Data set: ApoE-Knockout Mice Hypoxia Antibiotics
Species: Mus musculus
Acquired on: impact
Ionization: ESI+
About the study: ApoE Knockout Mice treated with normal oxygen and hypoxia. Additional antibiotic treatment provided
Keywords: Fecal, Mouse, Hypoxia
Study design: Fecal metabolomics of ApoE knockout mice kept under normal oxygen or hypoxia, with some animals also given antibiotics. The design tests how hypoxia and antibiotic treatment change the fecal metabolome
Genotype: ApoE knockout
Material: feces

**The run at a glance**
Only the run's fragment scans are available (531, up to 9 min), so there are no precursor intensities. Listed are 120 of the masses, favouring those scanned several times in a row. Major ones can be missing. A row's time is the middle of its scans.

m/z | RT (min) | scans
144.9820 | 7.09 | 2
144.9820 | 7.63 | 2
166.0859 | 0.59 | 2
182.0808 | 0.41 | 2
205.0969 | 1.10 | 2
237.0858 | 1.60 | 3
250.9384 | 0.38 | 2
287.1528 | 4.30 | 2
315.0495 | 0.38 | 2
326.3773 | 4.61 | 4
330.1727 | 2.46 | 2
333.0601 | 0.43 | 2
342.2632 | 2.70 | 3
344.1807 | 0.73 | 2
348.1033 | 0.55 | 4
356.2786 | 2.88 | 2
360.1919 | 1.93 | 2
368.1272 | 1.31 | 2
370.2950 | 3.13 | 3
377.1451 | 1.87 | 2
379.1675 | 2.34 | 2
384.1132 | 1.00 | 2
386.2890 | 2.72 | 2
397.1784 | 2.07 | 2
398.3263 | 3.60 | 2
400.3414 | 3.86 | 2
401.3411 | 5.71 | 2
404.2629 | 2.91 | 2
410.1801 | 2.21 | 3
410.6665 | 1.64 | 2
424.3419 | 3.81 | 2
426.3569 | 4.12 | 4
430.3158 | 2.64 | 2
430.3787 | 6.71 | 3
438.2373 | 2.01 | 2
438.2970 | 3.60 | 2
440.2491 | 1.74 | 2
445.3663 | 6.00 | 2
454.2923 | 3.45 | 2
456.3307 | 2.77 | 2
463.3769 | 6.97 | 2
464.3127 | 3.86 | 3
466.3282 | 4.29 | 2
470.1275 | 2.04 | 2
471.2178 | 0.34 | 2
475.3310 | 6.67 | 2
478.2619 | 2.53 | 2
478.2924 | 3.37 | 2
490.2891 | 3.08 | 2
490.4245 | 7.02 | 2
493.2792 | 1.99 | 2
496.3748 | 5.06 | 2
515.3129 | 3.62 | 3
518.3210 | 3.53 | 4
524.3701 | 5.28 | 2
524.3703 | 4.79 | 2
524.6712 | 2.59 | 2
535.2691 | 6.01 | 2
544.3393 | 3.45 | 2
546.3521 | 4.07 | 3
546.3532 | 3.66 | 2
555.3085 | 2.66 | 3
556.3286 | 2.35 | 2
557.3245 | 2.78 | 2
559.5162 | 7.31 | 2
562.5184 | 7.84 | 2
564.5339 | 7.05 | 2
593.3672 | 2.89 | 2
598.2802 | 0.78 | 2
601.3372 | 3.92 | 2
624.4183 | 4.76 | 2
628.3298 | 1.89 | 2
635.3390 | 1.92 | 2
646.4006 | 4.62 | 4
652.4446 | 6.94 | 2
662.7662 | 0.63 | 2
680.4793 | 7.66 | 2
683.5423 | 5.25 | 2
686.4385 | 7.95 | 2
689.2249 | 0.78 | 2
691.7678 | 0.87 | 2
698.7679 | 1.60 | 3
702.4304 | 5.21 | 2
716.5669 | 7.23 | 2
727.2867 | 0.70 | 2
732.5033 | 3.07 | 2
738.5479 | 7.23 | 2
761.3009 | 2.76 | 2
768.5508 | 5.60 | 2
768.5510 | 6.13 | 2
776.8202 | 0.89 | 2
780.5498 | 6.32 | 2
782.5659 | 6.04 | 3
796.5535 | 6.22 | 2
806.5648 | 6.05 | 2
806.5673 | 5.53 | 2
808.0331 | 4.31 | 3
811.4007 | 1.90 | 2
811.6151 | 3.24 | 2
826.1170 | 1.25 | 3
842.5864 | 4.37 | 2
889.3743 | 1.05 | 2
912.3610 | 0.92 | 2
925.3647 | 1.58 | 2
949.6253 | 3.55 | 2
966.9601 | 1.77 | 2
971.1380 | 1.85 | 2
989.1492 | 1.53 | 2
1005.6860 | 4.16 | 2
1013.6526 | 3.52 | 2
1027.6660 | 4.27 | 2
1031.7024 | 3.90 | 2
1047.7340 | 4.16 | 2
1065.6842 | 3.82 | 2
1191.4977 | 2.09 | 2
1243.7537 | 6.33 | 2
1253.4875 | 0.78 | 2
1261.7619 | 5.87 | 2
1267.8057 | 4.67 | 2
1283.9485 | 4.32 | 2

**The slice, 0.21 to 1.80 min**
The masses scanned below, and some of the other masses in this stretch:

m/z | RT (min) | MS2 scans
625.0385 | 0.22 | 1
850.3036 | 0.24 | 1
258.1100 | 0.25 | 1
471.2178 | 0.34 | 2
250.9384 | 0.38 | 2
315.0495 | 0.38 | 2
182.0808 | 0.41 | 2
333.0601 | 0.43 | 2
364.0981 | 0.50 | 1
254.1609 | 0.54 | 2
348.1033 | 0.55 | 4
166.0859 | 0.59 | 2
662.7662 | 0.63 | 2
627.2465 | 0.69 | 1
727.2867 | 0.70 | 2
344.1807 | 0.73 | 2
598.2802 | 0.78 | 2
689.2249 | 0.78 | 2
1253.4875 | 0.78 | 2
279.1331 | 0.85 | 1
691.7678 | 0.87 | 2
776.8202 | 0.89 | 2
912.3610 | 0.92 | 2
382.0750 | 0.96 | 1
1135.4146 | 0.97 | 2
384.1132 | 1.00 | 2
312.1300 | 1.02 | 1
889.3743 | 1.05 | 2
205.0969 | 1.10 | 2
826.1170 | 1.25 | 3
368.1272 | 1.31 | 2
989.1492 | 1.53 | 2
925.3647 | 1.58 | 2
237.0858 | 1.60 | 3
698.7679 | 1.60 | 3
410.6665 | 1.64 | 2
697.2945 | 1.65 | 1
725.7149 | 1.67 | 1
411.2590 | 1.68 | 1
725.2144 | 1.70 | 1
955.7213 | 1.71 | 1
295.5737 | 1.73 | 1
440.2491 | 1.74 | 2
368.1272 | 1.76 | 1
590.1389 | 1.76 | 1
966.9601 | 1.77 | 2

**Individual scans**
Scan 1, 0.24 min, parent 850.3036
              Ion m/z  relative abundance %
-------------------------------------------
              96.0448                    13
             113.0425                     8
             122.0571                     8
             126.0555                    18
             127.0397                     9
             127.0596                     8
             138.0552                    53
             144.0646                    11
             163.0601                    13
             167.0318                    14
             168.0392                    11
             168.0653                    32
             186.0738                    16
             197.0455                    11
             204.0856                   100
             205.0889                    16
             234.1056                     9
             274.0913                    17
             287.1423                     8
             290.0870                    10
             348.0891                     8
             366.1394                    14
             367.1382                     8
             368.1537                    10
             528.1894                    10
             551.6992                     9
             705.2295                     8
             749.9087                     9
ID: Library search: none. No confident formula. Low-mass fragments fit 168.0653 C8H10NO3+, 168.0392 C6H6N3O3+, 144.0646 C6H10NO3+, 138.0552 C7H8NO2+, 96.0448 C5H6NO+.

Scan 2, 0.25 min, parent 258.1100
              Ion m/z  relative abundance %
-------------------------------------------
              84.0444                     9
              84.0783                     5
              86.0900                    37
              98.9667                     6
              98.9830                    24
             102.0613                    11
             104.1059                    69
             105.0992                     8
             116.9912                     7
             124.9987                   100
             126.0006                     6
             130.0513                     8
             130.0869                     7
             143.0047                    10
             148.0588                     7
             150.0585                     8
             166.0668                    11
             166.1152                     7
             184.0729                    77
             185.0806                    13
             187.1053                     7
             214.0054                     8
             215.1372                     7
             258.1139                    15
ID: Composition C8H21NO6P+; not identified further. Estimated probability 1.00. Class: Glycerophospholipids.
Peak assignments: 84.0444 = C4H6NO+ | 98.9830 = H4O4P+ | 104.1059 = C5H14NO+ | 124.9987 = C2H6O4P+ | 184.0729 = C5H15NO4P+ (C3H6O2 lost)

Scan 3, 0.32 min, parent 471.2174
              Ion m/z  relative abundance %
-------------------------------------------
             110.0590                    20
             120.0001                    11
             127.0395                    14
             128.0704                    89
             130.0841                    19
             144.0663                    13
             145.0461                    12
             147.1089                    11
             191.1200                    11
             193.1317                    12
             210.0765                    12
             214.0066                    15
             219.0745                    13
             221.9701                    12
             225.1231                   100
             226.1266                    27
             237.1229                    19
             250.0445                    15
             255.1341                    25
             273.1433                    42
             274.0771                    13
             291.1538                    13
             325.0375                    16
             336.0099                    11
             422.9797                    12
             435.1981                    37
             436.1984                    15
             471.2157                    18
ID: Ion formula probably C18H35N2O12+. Estimated probability 0.80.
Peak assignments: 110.0590 = C6H8NO+ | 128.0704 = C6H10NO2+ | 193.1317 = C11H17N2O+ | 210.0765 = C13H10N2O+• | 219.0745 = C11H11N2O3+ | 225.1231 = C11H17N2O3+ | 237.1229 = C12H17N2O3+ | 250.0445 = C12H10O6+• | 255.1341 = C12H19N2O4+ | 273.1433 = C12H21N2O5+ | 274.0771 = C7H16NO10+ | 291.1538 = C12H23N2O6+ | 471.2157 = C18H35N2O12+ precursor

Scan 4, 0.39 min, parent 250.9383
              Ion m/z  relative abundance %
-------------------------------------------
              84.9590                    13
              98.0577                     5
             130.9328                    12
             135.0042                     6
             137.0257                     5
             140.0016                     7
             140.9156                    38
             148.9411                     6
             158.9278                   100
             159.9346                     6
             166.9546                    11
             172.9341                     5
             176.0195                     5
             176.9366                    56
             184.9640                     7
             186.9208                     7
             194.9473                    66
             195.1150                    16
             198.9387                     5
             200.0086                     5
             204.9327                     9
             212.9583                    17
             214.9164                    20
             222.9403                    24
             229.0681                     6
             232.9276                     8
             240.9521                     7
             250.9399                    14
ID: Likely inorganic or metal-containing ion. Estimated probability 0.80.

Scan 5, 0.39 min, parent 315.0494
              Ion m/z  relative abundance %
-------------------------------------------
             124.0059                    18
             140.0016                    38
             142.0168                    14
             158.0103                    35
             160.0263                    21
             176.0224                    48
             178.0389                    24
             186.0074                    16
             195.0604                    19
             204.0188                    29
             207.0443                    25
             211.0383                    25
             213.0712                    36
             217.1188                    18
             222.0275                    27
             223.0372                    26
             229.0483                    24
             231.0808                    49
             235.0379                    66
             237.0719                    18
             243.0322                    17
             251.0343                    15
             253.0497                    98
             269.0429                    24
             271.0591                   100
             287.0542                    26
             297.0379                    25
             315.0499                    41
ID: Composition C16H11O7+; not identified further. This scan alone may not settle the call. Estimated probability 0.92.
Peak assignments: 211.0383 = C13H7O3+ | 229.0483 = C13H9O4+ (C3H2O3 lost) | 253.0497 = C15H9O4+ (CH2O3 lost) | 269.0429 = C15H9O5+ (CH2O2 lost) | 271.0591 = C15H11O5+ (CO2 lost) | 287.0542 = C15H11O6+ (CO lost) | 297.0379 = C16H9O6+ (H2O lost) | 315.0499 = C16H11O7+ precursor
Ranked candidates for C16H10O7 [M+H]+: Wedelolactone, COc1cc(O)c2c(c1)oc(=O)c1c3cc(O)c(O)cc3oc21 (0.07) | 3-(3,4,5-trihydroxy-6-oxoxanthen-9-yl)prop-2-enoic acid, O=C(O)C=Cc1c2ccc(=O)c(O)c-2oc2c(O)c(O)ccc12 (0.04) | none of these (0.89)

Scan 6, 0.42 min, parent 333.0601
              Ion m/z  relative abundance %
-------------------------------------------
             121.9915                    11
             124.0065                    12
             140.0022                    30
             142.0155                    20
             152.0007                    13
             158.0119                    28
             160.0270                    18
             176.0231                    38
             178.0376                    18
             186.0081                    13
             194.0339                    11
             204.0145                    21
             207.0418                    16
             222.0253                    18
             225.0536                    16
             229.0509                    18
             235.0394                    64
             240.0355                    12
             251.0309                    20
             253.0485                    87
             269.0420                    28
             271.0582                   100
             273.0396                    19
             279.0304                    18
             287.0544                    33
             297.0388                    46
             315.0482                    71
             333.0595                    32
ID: Ion formula probably C16H13O8+. Another ion of the same compound would help confirm this. Estimated probability 0.58.
Peak assignments: 225.0536 = C14H9O3+ | 253.0485 = C15H9O4+ (CH4O4 lost) | 269.0420 = C15H9O5+ (CH2O2 + H2O lost) | 271.0582 = C15H11O5+ (CH2O3 lost) | 273.0396 = C14H9O6+ (C2H4O2 lost) | 287.0544 = C15H11O6+ (CH2O2 lost) | 297.0388 = C16H9O6+ (2 H2O lost) | 315.0482 = C16H11O7+ (H2O lost) | 333.0595 = C16H13O8+ precursor

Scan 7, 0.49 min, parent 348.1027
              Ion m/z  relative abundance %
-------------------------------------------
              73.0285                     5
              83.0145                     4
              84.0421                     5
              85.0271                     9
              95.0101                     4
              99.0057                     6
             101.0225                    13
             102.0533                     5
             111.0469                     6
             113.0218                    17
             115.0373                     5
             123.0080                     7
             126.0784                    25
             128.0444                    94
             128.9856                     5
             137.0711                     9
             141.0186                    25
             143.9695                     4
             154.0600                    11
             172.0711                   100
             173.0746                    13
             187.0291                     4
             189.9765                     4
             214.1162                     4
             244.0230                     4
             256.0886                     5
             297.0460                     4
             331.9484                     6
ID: [M+H]+ of C12H17N3O9; probably Cc1ncc([N+](=O)[O-])n1CCOC1OC(C(=O)O)C(O)C(O)C1O or a near isomer. Estimated probability 0.75. Class: Organooxygen compounds.
Peak assignments: 73.0285 = C3H5O2+ | 85.0271 = C4H5O2+ | 101.0225 = C4H5O3+ | 128.0444 = C4H6N3O2+ | 137.0711 = C7H9N2O+ | 154.0600 = C6H8N3O2+ | 172.0711 = C6H10N3O3+ | 214.1162 = C9H16N3O3+

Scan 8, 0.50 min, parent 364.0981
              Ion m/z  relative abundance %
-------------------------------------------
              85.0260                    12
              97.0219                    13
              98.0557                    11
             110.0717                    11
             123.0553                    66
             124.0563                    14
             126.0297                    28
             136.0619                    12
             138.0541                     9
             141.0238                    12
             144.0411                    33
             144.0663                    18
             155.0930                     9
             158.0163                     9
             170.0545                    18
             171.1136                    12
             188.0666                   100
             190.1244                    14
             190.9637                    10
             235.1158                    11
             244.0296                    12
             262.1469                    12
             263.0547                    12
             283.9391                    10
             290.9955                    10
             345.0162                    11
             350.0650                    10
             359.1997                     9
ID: Ion formula probably C12H18N3O10+. Estimated probability 0.59.
Peak assignments: 123.0553 = C6H7N2O+ | 126.0297 = C4H4N3O2+ | 136.0619 = C7H8N2O+• | 138.0541 = C7H8NO2+ | 170.0545 = C6H8N3O3+ | 188.0666 = C6H10N3O4+ | 244.0296 = C5H10NO10+

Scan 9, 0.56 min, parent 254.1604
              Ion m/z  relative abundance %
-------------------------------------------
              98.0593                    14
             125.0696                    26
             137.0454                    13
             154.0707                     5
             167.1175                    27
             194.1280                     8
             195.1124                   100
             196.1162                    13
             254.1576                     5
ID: Tentatively Verpacamide A, NC(N)=NCCCC1NC(=O)C2CCCN2C1=O or a related isomer (C11H19N5O2, [M+H]+). Estimated probability 0.65. Class: Carboxylic acids and derivatives.
Peak assignments: 98.0593 = C5H8NO+ | 125.0696 = C6H9N2O+ | 137.0454 = C5H5N4O+ | 154.0707 = C5H8N5O+ | 167.1175 = C9H15N2O+ (C2H5N3O lost) | 194.1280 = C10H16N3O+ (CH4N2O lost) | 195.1124 = C10H15N2O2+ (CH5N3 lost) | 254.1576 = C11H20N5O2+ precursor

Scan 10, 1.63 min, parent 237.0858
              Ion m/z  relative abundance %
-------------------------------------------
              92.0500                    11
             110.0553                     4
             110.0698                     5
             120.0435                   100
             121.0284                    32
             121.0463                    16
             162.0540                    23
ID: Likely 2-[(4-acetamidobenzoyl)amino]acetic acid, CC(=O)Nc1ccc(C(=O)NCC(=O)O)cc1 (C11H12N2O4, [M+H]+). Estimated probability 0.73.
Peak assignments: 92.0500 = C6H6N+ | 120.0435 = C7H6NO+ | 121.0284 = C7H5O2+ | 162.0540 = C9H8NO2+ from *C(=O)c1ccc(NC(C)=O)cc1
Ranked candidates for C11H12N2O4 [M+H]+: 2-[(4-acetamidobenzoyl)amino]acetic acid, CC(=O)Nc1ccc(C(=O)NCC(=O)O)cc1 (0.73) | none of these (0.27)

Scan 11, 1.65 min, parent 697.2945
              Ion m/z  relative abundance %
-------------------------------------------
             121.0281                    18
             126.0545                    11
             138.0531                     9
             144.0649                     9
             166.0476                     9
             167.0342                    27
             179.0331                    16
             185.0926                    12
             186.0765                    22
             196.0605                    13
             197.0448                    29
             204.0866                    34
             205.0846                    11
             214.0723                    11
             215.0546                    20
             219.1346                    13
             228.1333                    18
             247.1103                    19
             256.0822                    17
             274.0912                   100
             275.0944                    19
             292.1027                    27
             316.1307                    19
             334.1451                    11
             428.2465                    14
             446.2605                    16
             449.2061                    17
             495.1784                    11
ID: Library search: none. No confident formula. Low-mass fragments fit 144.0649 C6H10NO3+.

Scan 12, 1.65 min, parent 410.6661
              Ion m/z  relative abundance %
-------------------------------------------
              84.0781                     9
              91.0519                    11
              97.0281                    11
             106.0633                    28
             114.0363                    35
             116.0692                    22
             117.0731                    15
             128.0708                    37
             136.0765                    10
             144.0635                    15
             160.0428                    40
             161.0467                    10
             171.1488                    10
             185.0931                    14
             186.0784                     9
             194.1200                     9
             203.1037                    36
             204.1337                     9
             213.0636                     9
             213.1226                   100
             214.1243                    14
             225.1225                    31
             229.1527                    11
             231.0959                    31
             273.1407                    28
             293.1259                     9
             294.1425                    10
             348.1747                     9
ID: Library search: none. No confident formula. Low-mass fragments fit 171.1488 C9H19N2O+, 128.0708 C6H10NO2+, 116.0692 C5H10NO2+.

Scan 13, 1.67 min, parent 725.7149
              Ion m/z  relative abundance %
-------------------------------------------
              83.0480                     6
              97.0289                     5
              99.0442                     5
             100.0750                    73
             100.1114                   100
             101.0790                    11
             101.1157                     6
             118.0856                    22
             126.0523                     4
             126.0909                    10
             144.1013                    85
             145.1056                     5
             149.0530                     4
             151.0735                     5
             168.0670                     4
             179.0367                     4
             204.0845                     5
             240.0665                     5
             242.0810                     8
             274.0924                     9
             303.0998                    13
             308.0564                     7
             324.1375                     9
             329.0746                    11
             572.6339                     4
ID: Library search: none. No confident formula. Low-mass fragments fit 118.0856 C5H12NO2+, 100.1114 C6H14N+, 97.0289 C5H5O2+.

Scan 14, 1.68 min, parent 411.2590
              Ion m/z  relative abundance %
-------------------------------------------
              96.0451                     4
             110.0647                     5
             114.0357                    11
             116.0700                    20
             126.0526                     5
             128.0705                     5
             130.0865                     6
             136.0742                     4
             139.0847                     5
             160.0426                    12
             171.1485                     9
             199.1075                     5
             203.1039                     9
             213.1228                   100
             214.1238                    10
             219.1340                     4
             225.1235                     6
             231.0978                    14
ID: Tentatively CC(C)C(N)C(=O)NC(C(=O)N1CCCC1C(=O)N1CCCC1C(=O)O)C(C)C or a related isomer (C20H34N4O5, [M+H]+). Estimated probability 0.69. Class: Polypeptides.
Peak assignments: 116.0700 = C5H10NO2+ | 128.0705 = C6H10NO2+ | 130.0865 = C6H12NO2+ | 136.0742 = C8H10NO+ | 171.1485 = C9H19N2O+ | 199.1075 = C9H15N2O3+ | 213.1228 = C10H17N2O3+ | 219.1340 = C9H19N2O4+ | 225.1235 = C11H17N2O3+ | 231.0978 = C9H15N2O5+

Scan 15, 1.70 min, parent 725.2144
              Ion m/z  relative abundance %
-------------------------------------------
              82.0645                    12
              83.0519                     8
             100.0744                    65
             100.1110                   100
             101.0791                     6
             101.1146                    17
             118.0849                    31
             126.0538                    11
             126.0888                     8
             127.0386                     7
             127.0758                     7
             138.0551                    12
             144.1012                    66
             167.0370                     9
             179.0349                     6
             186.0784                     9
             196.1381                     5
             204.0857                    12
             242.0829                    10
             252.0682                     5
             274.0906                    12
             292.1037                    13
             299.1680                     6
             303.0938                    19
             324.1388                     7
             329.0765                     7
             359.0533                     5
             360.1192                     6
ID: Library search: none. No confident formula. Low-mass fragments fit 138.0551 C7H8NO2+, 127.0758 C7H11O2+, 127.0386 C6H7O3+, 118.0849 C5H12NO2+, 100.1110 C6H14N+, 82.0645 C5H8N+.

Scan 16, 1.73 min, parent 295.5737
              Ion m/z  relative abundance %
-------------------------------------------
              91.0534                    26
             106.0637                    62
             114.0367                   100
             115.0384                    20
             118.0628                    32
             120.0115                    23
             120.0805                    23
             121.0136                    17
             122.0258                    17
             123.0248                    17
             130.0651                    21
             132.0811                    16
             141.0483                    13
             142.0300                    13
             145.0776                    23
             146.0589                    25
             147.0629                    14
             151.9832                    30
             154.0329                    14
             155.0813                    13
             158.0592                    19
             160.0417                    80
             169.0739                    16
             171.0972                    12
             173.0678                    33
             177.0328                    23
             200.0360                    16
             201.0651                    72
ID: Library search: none. No confident formula. Low-mass fragments fit 91.0534 C7H7+.

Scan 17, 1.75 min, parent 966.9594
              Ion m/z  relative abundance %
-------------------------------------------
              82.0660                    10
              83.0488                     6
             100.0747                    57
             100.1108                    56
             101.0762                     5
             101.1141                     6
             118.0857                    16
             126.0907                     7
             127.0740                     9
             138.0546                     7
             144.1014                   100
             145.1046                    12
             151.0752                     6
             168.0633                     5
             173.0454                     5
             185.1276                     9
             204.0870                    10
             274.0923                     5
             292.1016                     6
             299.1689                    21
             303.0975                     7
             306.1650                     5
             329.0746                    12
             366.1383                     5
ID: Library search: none. No confident formula. Low-mass fragments fit 138.0546 C7H8NO2+, 118.0857 C5H12NO2+, 100.1108 C6H14N+.

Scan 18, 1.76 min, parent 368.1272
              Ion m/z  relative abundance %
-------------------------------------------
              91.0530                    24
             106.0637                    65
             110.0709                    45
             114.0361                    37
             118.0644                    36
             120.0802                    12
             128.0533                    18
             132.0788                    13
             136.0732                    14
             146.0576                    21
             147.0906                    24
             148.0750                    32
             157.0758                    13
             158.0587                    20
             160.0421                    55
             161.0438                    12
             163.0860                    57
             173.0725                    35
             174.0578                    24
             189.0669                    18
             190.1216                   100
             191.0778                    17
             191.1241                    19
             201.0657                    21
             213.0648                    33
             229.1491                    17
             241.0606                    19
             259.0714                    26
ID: Ion C16H22N3O5S+, likely [M+H]+ of C16H21N3O5S; structure open. Estimated probability 0.73.
Peak assignments: 91.0530 = C7H7+ | 106.0637 = C7H8N+ | 110.0709 = C5H8N3+ | 114.0361 = C5H8NS+ | 118.0644 = C8H8N+ | 120.0802 = C8H10N+ | 147.0906 = C9H11N2+ | 148.0750 = C9H10NO+ | 157.0758 = C10H9N2+ | 158.0587 = C10H8NO+ | 160.0421 = C6H10NO2S+ | 163.0860 = C9H11N2O+ | 173.0725 = C7H13N2OS+ | 174.0578 = C7H12NO2S+ | 190.1216 = C12H16NO+ | 201.0657 = C11H9N2O2+ | 213.0648 = C12H9N2O2+ | 241.0606 = C13H9N2O3+ | 259.0714 = C13H11N2O4+
Ranked candidates for C16H21N3O5S [M+H]+: CC1(C)SC(C(NC(=O)C(N)c2ccccc2)C(=O)O)NC1C(=O)O (0.45) | none of these (0.55)

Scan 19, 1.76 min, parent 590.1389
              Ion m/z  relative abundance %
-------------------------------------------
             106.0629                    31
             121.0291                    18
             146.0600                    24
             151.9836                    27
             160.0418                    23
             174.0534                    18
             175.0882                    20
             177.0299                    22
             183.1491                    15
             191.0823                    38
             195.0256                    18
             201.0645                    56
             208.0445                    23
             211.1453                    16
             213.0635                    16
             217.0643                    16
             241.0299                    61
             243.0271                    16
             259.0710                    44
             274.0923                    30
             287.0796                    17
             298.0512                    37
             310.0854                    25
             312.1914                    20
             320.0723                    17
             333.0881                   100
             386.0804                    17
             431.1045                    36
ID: Ion C22H32N5O8S3+, likely [M+H]+ of C22H31N5O8S3; structure open. Estimated probability 0.78.
Peak assignments: 146.0600 = C9H8NO+ | 151.9836 = C3H6NO2S2+ | 160.0418 = C6H10NO2S+ | 174.0534 = C10H8NO2+ | 183.1491 = C10H19N2O+ | 312.1914 = C15H26N3O4+
Ranked candidates for C22H31N5O8S3 [M+H]+: CC1(C)SC(C(NC(=O)C(N)c2ccccc2)C(=O)NC(CSSCC(N)C(=O)O)C(=O)O)NC1C(=O)O (in silico) (0.21) | none of these (0.79)

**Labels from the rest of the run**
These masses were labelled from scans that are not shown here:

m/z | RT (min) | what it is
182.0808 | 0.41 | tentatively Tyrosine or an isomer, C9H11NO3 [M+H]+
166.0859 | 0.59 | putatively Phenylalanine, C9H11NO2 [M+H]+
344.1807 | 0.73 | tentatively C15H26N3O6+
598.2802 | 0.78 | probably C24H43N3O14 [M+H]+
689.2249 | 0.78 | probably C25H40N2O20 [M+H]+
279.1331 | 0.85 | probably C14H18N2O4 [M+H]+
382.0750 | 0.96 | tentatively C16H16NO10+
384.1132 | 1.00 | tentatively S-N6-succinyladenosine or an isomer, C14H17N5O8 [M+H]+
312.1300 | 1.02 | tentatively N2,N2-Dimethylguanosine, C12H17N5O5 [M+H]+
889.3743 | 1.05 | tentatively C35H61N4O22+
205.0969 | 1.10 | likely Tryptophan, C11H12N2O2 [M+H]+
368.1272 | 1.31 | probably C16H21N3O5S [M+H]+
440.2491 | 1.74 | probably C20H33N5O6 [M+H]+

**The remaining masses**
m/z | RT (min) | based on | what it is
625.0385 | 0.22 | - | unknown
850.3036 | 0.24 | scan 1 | unknown
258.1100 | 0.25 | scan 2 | C8H21NO6P+
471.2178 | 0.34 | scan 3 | tentatively C18H35N2O12+
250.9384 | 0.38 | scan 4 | probably an inorganic or metal-containing ion
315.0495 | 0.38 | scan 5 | probably C16H11O7+
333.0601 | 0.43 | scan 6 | tentatively C16H13O8+
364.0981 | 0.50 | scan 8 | tentatively C12H18N3O10+
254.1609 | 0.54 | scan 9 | tentatively Verpacamide A or an isomer, C11H19N5O2 [M+H]+
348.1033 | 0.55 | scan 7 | likely Cc1ncc([N+](=O)[O-])n1CCOC1OC(C(=O)O)C(O)C(O)C1O or an isomer, C12H17N3O9 [M+H]+
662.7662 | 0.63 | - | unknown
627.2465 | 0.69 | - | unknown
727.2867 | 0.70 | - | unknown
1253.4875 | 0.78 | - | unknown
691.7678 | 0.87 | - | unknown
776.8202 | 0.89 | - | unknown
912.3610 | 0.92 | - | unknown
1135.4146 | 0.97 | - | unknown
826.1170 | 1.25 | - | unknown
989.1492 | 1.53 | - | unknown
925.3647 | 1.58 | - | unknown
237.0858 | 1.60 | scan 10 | likely 2-[(4-acetamidobenzoyl)amino]acetic acid, C11H12N2O4 [M+H]+
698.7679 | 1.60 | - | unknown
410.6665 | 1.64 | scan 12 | unknown
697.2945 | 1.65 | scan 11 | unknown
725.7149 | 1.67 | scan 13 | unknown
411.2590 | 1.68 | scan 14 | tentatively CC(C)C(N)C(=O)NC(C(=O)N1CCCC1C(=O)N1CCCC1C(=O)O)C(C)C or an isomer, C20H34N4O5 [M+H]+
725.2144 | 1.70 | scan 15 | unknown
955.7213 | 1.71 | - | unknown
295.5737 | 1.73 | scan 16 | unknown
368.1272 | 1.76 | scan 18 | probably C16H21N3O5S [M+H]+
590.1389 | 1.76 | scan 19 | probably C22H31N5O8S3 [M+H]+
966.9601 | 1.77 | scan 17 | unknown